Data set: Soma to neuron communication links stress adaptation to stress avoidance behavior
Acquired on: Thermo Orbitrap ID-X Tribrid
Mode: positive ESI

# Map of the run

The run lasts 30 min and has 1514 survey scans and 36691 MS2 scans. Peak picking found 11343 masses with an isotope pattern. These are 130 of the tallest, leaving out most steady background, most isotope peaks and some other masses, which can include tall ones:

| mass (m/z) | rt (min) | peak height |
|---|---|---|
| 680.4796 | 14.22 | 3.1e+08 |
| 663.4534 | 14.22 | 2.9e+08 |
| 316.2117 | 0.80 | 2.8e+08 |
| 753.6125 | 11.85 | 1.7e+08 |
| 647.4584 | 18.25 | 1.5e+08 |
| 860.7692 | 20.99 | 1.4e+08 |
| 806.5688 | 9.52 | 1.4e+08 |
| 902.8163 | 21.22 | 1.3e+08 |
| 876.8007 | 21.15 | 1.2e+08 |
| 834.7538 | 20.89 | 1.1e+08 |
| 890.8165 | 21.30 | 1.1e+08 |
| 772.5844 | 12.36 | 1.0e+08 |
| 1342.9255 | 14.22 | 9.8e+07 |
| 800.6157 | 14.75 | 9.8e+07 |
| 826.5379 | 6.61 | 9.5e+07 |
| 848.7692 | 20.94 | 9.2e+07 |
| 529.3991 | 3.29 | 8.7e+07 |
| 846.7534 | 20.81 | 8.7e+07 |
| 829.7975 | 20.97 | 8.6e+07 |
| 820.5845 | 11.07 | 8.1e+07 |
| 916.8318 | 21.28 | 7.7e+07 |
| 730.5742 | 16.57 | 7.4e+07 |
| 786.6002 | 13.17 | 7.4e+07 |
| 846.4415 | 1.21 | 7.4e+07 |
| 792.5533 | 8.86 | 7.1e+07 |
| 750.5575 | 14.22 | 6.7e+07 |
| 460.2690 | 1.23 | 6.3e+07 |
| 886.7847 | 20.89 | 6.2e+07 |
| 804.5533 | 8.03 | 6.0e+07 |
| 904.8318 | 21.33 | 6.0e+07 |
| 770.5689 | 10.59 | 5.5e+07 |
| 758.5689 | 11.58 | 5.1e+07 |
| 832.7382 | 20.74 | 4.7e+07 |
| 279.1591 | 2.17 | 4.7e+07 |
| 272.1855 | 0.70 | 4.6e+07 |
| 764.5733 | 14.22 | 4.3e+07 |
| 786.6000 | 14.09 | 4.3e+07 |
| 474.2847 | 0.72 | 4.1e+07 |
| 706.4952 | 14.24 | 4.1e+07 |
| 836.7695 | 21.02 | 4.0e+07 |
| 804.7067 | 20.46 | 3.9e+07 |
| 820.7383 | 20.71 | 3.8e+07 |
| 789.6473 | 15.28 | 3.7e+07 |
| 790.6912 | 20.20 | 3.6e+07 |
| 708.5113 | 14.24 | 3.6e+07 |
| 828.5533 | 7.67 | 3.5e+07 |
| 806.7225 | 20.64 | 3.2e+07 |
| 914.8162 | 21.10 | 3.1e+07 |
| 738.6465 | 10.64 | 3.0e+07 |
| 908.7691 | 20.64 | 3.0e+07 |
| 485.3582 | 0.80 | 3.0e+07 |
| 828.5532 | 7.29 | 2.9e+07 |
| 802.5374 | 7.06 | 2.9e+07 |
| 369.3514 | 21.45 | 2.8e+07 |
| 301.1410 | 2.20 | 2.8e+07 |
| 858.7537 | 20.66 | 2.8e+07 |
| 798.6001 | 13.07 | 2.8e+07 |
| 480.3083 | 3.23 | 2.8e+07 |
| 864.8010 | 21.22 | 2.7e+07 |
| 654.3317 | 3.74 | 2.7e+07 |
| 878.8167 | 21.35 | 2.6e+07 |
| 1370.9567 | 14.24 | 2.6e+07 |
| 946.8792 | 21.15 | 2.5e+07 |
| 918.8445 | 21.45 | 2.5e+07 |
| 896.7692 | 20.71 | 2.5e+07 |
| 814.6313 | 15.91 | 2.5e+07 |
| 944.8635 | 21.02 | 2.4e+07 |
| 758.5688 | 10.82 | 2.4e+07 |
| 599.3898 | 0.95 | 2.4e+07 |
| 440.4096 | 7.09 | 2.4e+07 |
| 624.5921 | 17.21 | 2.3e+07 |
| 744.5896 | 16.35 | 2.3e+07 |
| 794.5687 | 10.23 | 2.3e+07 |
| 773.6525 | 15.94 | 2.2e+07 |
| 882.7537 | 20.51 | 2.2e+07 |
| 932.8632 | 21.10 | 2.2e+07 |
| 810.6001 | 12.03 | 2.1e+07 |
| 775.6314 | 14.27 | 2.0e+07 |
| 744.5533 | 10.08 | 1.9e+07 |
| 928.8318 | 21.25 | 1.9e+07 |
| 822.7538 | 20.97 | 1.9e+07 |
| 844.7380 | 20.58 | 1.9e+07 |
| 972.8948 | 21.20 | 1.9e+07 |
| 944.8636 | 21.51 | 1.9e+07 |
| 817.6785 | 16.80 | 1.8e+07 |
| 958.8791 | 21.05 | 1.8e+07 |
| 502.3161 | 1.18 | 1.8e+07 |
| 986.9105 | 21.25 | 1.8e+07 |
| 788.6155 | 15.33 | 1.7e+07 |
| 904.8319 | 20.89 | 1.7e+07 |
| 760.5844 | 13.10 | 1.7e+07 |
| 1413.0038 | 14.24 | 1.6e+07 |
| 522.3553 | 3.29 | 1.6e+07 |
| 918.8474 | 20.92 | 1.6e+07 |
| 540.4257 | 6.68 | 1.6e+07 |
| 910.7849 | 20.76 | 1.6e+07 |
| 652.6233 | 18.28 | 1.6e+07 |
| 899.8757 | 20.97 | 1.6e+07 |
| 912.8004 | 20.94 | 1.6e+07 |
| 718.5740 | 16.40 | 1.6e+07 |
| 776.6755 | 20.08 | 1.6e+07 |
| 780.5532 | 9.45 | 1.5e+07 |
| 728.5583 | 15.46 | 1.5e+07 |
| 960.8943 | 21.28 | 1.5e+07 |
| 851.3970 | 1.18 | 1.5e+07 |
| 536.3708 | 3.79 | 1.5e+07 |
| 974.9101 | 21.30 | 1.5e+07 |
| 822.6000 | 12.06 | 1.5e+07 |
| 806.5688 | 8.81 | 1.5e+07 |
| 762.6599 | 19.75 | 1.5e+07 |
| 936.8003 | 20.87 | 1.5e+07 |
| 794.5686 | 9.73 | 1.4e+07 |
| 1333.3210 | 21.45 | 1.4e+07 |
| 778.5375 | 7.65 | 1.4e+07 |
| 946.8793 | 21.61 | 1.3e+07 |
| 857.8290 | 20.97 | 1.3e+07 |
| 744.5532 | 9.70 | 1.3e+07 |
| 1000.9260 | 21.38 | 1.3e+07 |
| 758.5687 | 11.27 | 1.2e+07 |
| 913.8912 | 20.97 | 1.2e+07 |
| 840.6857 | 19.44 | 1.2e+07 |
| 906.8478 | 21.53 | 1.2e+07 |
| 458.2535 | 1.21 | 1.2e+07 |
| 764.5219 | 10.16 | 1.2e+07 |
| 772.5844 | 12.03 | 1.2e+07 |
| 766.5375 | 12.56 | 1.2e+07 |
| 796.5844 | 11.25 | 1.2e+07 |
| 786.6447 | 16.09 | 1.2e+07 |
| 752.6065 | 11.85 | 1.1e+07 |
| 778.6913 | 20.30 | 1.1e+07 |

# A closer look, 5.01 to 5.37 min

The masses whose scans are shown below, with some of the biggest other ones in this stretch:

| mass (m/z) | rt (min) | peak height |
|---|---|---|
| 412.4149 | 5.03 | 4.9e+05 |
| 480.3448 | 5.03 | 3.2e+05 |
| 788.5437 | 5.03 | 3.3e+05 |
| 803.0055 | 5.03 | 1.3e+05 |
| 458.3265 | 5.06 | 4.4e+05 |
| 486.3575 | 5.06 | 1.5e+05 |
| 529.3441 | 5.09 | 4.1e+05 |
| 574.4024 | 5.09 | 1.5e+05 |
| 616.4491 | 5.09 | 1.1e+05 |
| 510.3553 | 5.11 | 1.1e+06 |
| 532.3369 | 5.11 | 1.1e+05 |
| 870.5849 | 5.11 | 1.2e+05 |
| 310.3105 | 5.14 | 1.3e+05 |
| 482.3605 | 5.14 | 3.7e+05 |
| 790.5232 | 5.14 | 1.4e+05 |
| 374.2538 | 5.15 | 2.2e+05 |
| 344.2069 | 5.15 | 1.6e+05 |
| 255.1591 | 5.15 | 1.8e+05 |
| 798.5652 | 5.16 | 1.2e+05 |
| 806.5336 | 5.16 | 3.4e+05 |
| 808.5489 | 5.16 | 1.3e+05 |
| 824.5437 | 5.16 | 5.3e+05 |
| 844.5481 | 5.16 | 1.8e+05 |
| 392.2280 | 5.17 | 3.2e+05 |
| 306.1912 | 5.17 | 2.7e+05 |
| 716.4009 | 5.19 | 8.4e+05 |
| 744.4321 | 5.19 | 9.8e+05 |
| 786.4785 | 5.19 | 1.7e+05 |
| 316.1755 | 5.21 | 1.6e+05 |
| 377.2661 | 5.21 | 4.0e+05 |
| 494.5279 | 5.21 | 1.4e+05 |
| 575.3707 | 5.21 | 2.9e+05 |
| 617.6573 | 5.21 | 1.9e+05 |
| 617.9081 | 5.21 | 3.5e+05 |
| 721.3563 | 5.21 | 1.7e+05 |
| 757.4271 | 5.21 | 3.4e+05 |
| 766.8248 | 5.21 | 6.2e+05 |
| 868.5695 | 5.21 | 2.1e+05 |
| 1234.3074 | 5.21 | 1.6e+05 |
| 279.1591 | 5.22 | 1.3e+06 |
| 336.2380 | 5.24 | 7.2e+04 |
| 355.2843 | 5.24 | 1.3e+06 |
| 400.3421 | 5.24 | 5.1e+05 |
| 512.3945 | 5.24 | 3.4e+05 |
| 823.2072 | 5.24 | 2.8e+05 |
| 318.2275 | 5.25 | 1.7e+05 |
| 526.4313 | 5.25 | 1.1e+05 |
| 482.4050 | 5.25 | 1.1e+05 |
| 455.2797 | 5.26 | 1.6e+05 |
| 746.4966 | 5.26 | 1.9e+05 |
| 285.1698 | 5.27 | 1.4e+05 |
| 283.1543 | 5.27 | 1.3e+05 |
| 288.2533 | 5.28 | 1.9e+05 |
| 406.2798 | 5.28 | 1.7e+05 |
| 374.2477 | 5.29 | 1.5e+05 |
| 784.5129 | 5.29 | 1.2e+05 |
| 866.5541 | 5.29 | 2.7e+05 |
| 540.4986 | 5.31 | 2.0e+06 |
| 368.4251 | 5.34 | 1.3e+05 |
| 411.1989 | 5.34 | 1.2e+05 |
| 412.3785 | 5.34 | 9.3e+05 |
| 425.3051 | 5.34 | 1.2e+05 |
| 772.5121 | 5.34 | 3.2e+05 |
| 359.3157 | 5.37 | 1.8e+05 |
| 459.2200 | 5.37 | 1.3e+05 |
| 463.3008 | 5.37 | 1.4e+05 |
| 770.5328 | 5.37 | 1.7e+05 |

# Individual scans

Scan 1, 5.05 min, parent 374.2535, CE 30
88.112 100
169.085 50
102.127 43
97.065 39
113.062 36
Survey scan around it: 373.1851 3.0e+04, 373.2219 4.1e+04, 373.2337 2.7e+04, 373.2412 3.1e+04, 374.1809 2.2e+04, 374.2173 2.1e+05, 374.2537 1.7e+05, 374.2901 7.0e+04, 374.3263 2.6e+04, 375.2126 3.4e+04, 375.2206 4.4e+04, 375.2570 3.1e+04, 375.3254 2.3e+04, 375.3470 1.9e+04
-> Composition C19H36NO6+; not identified further. Estimated probability 0.90.

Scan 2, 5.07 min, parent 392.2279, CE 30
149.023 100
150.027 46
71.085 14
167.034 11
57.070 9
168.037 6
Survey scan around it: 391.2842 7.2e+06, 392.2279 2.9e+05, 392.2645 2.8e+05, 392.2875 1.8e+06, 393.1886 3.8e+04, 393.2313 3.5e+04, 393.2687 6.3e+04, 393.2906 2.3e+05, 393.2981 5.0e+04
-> Ion formula probably C18H34NO8+. Another ion of the same compound would help confirm this. Estimated probability 0.65. The spectrum may be mixed.

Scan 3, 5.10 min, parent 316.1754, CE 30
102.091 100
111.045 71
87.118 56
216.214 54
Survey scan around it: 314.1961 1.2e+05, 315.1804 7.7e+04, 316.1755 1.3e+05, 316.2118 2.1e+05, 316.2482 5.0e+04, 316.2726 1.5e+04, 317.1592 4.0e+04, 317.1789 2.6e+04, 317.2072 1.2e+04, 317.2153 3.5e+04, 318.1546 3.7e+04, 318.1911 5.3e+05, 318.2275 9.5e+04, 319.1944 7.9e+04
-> Ion formula probably C15H26NO6+. Estimated probability 0.54. The spectrum may be mixed.

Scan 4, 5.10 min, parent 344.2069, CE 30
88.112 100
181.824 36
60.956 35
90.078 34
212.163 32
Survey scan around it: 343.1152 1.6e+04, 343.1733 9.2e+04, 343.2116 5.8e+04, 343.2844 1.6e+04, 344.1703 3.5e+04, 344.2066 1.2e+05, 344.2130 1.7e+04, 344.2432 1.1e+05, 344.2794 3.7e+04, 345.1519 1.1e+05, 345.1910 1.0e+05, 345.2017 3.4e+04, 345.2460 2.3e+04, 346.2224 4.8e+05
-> Ion formula probably C17H30NO6+. Another ion of the same compound would help confirm this. The spectrum may be mixed.

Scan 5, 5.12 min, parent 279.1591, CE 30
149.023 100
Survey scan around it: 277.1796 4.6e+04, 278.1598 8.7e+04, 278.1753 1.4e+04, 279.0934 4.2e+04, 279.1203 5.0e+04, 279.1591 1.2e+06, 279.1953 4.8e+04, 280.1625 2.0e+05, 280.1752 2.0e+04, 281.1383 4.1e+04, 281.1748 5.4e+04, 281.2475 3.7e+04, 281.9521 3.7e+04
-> C16H23O4+; most likely C16H22O4 as [M+H]+. No structure assigned. Estimated probability 0.76. Class: Benzene and substituted derivatives.
Candidates for C16H22O4 [M+H]+, with the chance of each:
Dibutyl phthalate, CCCCOC(=O)c1ccccc1C(=O)OCCCC: 0.32
Butyl isobutyl phthalate, CCCCOC(=O)c1ccccc1C(=O)OCC(C)C: 0.05
Octyl hydrogen phthalate, CCCCCCCCOC(=O)c1ccccc1C(=O)O: 0.04
none of these: 0.59

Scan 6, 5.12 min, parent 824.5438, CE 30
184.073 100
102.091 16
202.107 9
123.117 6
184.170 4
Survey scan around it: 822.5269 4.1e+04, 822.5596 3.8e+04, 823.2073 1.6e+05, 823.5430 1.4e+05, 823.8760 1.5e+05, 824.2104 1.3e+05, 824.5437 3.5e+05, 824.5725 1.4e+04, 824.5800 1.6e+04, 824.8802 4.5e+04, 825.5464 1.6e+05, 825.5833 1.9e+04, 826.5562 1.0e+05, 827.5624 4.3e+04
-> Composition C45H79NO10P+; not identified further. Estimated probability 1.00.

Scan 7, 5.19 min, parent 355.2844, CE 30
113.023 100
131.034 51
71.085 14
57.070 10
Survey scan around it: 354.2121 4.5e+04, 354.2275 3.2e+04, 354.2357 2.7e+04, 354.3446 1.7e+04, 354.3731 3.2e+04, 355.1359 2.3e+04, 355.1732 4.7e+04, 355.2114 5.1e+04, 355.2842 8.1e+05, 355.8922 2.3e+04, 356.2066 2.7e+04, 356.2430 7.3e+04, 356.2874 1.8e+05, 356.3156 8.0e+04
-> C21H39O4+; most likely C21H38O4 as [M+H]+. No structure assigned. Estimated probability 0.98. Class: Fatty Acyls.

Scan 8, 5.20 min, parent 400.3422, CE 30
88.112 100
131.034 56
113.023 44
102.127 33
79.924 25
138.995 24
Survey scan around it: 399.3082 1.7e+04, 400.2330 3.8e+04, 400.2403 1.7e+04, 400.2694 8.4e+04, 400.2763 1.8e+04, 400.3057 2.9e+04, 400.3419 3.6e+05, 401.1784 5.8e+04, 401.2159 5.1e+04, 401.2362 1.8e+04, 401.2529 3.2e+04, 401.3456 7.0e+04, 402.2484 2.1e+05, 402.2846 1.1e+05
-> Composition C23H46NO4+; not identified further. Estimated probability 0.96.

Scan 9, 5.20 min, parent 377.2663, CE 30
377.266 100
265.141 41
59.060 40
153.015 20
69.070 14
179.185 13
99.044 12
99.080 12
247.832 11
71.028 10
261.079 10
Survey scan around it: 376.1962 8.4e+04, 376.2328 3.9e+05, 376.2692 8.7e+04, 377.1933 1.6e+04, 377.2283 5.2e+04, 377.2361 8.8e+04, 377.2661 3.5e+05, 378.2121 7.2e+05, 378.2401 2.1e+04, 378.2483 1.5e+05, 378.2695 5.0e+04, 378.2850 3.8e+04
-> Appears at about the same time as scan 7, and the two masses fit one molecule, C21H38O4, as [M+H]+ there and [M+Na]+ here. So this ion is probably C21H38NaO4+.

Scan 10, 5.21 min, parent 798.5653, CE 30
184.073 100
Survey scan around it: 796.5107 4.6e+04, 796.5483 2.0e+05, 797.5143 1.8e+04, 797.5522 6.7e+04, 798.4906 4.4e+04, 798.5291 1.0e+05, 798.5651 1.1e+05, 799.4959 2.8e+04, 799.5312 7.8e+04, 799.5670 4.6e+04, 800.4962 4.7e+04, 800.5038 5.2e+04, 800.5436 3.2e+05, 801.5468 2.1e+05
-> [M+H]+ of PC 36:4;O, C44H80NO9P. Estimated probability 0.98. The spectrum may be mixed.

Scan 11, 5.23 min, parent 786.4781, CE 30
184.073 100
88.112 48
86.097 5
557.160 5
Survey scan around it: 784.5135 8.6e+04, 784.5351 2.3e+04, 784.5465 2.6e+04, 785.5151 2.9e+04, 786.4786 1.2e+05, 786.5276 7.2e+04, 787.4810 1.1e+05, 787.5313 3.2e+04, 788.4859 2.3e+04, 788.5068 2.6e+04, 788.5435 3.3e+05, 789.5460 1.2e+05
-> Low-mass fragments fit 88.112 C5H14N+, 86.097 C5H12N+.

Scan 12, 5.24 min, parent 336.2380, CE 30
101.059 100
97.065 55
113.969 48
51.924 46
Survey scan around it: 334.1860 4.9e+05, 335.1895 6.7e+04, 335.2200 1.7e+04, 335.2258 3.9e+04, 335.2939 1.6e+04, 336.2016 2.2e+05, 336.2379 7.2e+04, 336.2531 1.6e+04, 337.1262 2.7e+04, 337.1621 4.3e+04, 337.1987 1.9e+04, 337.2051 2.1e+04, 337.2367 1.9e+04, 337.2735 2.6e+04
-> Ion formula probably C16H34NO6+. Estimated probability 0.64. The spectrum may be mixed.

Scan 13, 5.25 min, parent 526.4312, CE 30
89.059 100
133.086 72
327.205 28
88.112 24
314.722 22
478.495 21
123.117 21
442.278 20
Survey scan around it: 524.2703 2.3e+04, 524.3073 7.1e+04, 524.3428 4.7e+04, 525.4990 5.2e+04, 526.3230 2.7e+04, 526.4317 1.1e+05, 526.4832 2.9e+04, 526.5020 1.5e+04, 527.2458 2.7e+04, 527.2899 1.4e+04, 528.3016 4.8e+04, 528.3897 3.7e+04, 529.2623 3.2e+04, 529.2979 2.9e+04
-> Composition C27H60NO8+; not identified further. Estimated probability 0.98. Class: Organooxygen compounds.

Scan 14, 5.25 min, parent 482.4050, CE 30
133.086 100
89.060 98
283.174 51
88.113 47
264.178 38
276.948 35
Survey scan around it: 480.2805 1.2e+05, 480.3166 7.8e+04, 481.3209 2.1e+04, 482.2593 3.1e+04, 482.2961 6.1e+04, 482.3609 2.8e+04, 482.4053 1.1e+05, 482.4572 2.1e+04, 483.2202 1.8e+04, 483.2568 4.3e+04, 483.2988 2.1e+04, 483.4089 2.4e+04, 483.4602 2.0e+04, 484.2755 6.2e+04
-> Composition C25H56NO7+; not identified further. Estimated probability 0.98. Class: Organooxygen compounds.

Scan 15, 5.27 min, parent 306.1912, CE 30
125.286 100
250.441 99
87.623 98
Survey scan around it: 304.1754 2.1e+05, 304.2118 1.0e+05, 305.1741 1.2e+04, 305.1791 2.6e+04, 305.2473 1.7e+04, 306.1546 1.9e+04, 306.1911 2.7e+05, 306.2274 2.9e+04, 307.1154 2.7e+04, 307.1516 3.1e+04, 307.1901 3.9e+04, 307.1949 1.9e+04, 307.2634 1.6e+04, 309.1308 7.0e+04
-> Ion formula probably C14H28NO6+. A better scan would help confirm this. Much of the strong signal is not assigned to this ion.

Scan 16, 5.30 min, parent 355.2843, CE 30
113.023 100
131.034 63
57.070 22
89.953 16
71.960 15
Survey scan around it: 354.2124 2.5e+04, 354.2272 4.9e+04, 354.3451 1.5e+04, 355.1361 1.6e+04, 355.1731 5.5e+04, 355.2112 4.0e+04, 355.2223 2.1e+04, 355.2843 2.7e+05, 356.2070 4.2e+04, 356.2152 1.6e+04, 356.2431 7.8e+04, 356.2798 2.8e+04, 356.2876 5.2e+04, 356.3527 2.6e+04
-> C21H39O4+; most likely C21H38O4 as [M+H]+. No structure assigned. Estimated probability 0.96. Class: Fatty Acyls.

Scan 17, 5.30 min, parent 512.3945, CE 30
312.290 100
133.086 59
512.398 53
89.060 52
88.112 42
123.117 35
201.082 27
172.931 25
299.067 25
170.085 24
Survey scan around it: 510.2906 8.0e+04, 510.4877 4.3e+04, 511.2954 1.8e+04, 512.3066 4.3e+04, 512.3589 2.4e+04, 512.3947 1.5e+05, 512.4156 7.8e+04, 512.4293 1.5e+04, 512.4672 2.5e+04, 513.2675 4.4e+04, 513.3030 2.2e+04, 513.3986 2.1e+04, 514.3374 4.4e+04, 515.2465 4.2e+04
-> Low-mass fragments fit 123.117 C9H15+, 89.060 C4H9O2+, 88.112 C5H14N+. Commonly read as 89.060 (polyethylene glycol unit), though other structures fit. The spectrum may be mixed.

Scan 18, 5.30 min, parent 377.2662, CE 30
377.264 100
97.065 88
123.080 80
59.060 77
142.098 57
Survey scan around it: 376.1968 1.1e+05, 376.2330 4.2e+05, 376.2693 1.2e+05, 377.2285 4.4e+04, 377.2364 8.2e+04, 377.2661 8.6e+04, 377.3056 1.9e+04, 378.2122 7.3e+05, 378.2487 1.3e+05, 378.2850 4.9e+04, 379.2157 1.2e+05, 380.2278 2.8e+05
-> Appears at about the same time as scan 7, and the two masses fit one molecule, C21H38O4, as [M+H]+ there and [M+Na]+ here. The ion is then C21H38NaO4+.

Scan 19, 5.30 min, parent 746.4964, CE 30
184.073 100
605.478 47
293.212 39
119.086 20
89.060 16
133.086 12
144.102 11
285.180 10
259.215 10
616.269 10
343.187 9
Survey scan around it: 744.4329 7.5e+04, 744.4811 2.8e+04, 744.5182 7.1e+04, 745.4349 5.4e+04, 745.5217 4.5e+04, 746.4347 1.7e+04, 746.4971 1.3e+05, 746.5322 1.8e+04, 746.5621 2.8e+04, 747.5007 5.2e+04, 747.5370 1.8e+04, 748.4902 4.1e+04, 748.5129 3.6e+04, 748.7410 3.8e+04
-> Neutral losses: C2H8NO4P to 605.478. Ion formula probably C39H73NO10P+. Estimated probability 0.80. Class: Glycerophospholipids.

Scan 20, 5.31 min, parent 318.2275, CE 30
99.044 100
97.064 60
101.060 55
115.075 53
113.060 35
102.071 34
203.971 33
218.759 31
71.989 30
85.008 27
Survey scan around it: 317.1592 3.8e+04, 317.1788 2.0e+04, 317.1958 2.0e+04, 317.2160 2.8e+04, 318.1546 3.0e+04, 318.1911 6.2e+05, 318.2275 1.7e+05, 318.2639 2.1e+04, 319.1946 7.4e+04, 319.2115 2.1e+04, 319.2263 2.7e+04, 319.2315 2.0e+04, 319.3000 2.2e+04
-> Ion formula probably C16H32NO5+. Estimated probability 0.57. The spectrum may be mixed.

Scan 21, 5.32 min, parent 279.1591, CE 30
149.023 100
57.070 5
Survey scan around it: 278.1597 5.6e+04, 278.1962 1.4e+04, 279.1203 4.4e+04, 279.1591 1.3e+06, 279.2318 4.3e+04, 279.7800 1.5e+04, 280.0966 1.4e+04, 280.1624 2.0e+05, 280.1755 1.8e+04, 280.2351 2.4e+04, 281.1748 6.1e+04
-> [M+H]+ of C16H22O4; a weak lead is Dibutyl phthalate, CCCCOC(=O)c1ccccc1C(=O)OCCCC or something close to it. Estimated probability 0.55. Class: Benzene and substituted derivatives.

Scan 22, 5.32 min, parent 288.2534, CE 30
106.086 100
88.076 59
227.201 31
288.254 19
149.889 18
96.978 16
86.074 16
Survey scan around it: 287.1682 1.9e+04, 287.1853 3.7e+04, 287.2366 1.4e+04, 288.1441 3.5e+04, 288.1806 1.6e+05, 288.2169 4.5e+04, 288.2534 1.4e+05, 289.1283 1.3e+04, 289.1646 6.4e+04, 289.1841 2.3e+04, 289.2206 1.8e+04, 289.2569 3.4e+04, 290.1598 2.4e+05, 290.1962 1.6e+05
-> [M+H]+ of C16H33NO3: Lauryl diethanolamide, CCCCCCCCCCCC(=O)N(CCO)CCO, or an isomer much like it. Estimated probability 0.97. Class: Fatty Acyls.
Candidates for C16H33NO3 [M+H]+, with the chance of each:
Lauryl diethanolamide, CCCCCCCCCCCC(=O)N(CCO)CCO: 0.16
none of these: 0.84

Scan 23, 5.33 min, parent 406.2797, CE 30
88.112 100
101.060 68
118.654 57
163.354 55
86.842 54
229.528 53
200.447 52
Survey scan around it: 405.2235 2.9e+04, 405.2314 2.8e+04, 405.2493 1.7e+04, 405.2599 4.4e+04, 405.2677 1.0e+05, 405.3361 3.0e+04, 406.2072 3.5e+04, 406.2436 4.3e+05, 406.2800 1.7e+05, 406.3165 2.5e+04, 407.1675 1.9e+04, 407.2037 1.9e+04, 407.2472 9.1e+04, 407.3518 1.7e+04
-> Ion formula probably C20H40NO7+. Another ion of the same compound would help confirm this. Much of the strong signal is not assigned to this ion. The spectrum may be mixed.

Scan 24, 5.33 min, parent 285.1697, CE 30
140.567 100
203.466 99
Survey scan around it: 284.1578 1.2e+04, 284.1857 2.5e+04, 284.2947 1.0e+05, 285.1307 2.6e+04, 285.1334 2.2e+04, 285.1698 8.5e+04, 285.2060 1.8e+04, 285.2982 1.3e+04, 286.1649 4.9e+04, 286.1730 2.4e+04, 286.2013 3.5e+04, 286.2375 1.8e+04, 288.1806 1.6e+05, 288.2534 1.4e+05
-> Ion formula probably C15H25O5+. Another ion of the same compound would help confirm this.

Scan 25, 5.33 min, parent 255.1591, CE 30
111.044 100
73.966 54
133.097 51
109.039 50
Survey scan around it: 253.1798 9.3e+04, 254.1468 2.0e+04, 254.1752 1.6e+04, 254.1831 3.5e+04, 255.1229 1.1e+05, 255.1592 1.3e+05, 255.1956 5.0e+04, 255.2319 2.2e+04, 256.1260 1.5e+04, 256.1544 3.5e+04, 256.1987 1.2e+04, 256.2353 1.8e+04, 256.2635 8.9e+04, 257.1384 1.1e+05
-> Ion formula probably C14H23O4+. A better scan would help confirm this. Much of the strong signal is not assigned to this ion. The spectrum may be mixed.

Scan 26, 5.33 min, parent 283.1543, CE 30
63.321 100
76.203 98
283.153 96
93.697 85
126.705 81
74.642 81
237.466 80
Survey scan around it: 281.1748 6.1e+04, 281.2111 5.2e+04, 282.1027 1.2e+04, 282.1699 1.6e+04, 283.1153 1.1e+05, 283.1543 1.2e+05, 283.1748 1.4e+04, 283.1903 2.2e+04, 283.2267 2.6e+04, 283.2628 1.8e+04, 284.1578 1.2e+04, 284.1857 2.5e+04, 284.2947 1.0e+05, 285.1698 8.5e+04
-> Ion formula probably C15H23O5+. Possibly formed in the source. Much of the strong signal is not assigned to this ion. The spectrum may be mixed.

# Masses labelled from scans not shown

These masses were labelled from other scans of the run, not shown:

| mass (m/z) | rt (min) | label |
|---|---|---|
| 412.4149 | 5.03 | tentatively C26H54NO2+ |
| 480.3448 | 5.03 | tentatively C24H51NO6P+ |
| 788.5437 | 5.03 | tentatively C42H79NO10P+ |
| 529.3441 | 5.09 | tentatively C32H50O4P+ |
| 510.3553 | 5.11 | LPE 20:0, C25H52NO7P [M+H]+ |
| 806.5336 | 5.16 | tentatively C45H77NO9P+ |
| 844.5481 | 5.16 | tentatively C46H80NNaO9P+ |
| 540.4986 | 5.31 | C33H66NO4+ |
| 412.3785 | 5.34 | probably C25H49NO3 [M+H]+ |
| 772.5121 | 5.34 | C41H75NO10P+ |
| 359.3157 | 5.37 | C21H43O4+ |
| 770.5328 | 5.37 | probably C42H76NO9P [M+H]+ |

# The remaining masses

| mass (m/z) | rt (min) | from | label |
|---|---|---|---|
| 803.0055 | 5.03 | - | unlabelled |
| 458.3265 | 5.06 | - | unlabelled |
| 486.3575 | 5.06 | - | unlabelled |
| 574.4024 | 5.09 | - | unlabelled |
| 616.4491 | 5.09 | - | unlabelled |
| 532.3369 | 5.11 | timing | probably [M+Na]+ of the molecule that gives 510.3553 (LPE 20:0) |
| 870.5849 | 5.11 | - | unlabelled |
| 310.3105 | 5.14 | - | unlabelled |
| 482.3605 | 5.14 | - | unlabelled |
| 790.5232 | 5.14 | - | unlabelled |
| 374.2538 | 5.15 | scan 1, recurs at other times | C19H36NO6+ (perhaps background, or a peak's tail) |
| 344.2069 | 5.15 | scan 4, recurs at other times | tentatively C17H30NO6+ (the spectrum may be mixed) (perhaps background, or a peak's tail) |
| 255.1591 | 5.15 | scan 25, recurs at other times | tentatively C14H23O4+ (the spectrum may be mixed) (perhaps background, or a peak's tail) |
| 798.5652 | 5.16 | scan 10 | PC 36:4;O, C44H80NO9P [M+H]+ (the spectrum may be mixed) |
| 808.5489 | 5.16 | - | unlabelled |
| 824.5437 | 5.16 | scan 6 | C45H79NO10P+ |
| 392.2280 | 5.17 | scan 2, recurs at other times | tentatively C18H34NO8+ (the spectrum may be mixed) (perhaps background, or a peak's tail) |
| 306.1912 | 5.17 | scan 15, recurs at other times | tentatively C14H28NO6+ (the spectrum may be mixed) (perhaps background, or a peak's tail) |
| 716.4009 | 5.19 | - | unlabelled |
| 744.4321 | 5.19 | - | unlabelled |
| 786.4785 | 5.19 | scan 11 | unlabelled |
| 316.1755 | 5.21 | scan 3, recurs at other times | tentatively C15H26NO6+ (the spectrum may be mixed) (perhaps background, or a peak's tail) |
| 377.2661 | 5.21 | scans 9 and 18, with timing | probably [M+Na]+ of the molecule that gives 355.2843 (C21H38O4) |
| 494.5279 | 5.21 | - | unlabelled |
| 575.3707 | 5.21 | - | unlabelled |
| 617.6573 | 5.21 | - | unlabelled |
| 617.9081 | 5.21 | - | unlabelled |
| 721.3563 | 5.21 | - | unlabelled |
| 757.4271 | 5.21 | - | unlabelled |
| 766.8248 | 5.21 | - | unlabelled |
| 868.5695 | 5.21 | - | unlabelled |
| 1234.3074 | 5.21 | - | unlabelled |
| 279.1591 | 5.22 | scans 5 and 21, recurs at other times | tentatively Dibutyl phthalate or an isomer, C16H22O4 [M+H]+, usually a lab contaminant (perhaps background, or a peak's tail) |
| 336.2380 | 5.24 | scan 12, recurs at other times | tentatively C16H34NO6+ (the spectrum may be mixed) (perhaps background, or a peak's tail) |
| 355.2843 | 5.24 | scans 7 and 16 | probably C21H38O4 [M+H]+ |
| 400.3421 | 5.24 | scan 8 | C23H46NO4+ |
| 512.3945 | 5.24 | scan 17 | unlabelled |
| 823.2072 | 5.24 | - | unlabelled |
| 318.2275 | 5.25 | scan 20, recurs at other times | tentatively C16H32NO5+ (the spectrum may be mixed) (perhaps background, or a peak's tail) |
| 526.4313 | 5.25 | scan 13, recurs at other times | C27H60NO8+ (perhaps background, or a peak's tail) |
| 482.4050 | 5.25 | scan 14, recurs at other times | C25H56NO7+ (perhaps background, or a peak's tail) |
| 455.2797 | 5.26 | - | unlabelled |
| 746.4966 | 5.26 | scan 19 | tentatively C39H73NO10P+ |
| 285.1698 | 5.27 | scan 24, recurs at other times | tentatively C15H25O5+ (perhaps background, or a peak's tail) |
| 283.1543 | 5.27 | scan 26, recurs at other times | tentatively C15H23O5+ (the spectrum may be mixed) (perhaps background, or a peak's tail) |
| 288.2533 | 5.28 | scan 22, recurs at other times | Lauryl diethanolamide or an isomer, C16H33NO3 [M+H]+, usually a lab contaminant (perhaps background, or a peak's tail) |
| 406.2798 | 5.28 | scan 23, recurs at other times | tentatively C20H40NO7+ (the spectrum may be mixed) (perhaps background, or a peak's tail) |
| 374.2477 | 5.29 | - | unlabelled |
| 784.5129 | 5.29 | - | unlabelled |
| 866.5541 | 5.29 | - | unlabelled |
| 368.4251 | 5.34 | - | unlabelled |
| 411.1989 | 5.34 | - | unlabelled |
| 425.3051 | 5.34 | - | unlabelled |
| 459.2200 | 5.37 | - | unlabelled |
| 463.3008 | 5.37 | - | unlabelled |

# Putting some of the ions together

- At 5.11 min, 2 masses probably come from one molecule, LPE 20:0 (C25H52NO7P): 510.3553 [M+H]+ and 532.3369 [M+Na]+.
- At 5.24 min, 2 masses probably come from one molecule, C21H38O4: 355.2843 [M+H]+ and 377.2661 [M+Na]+.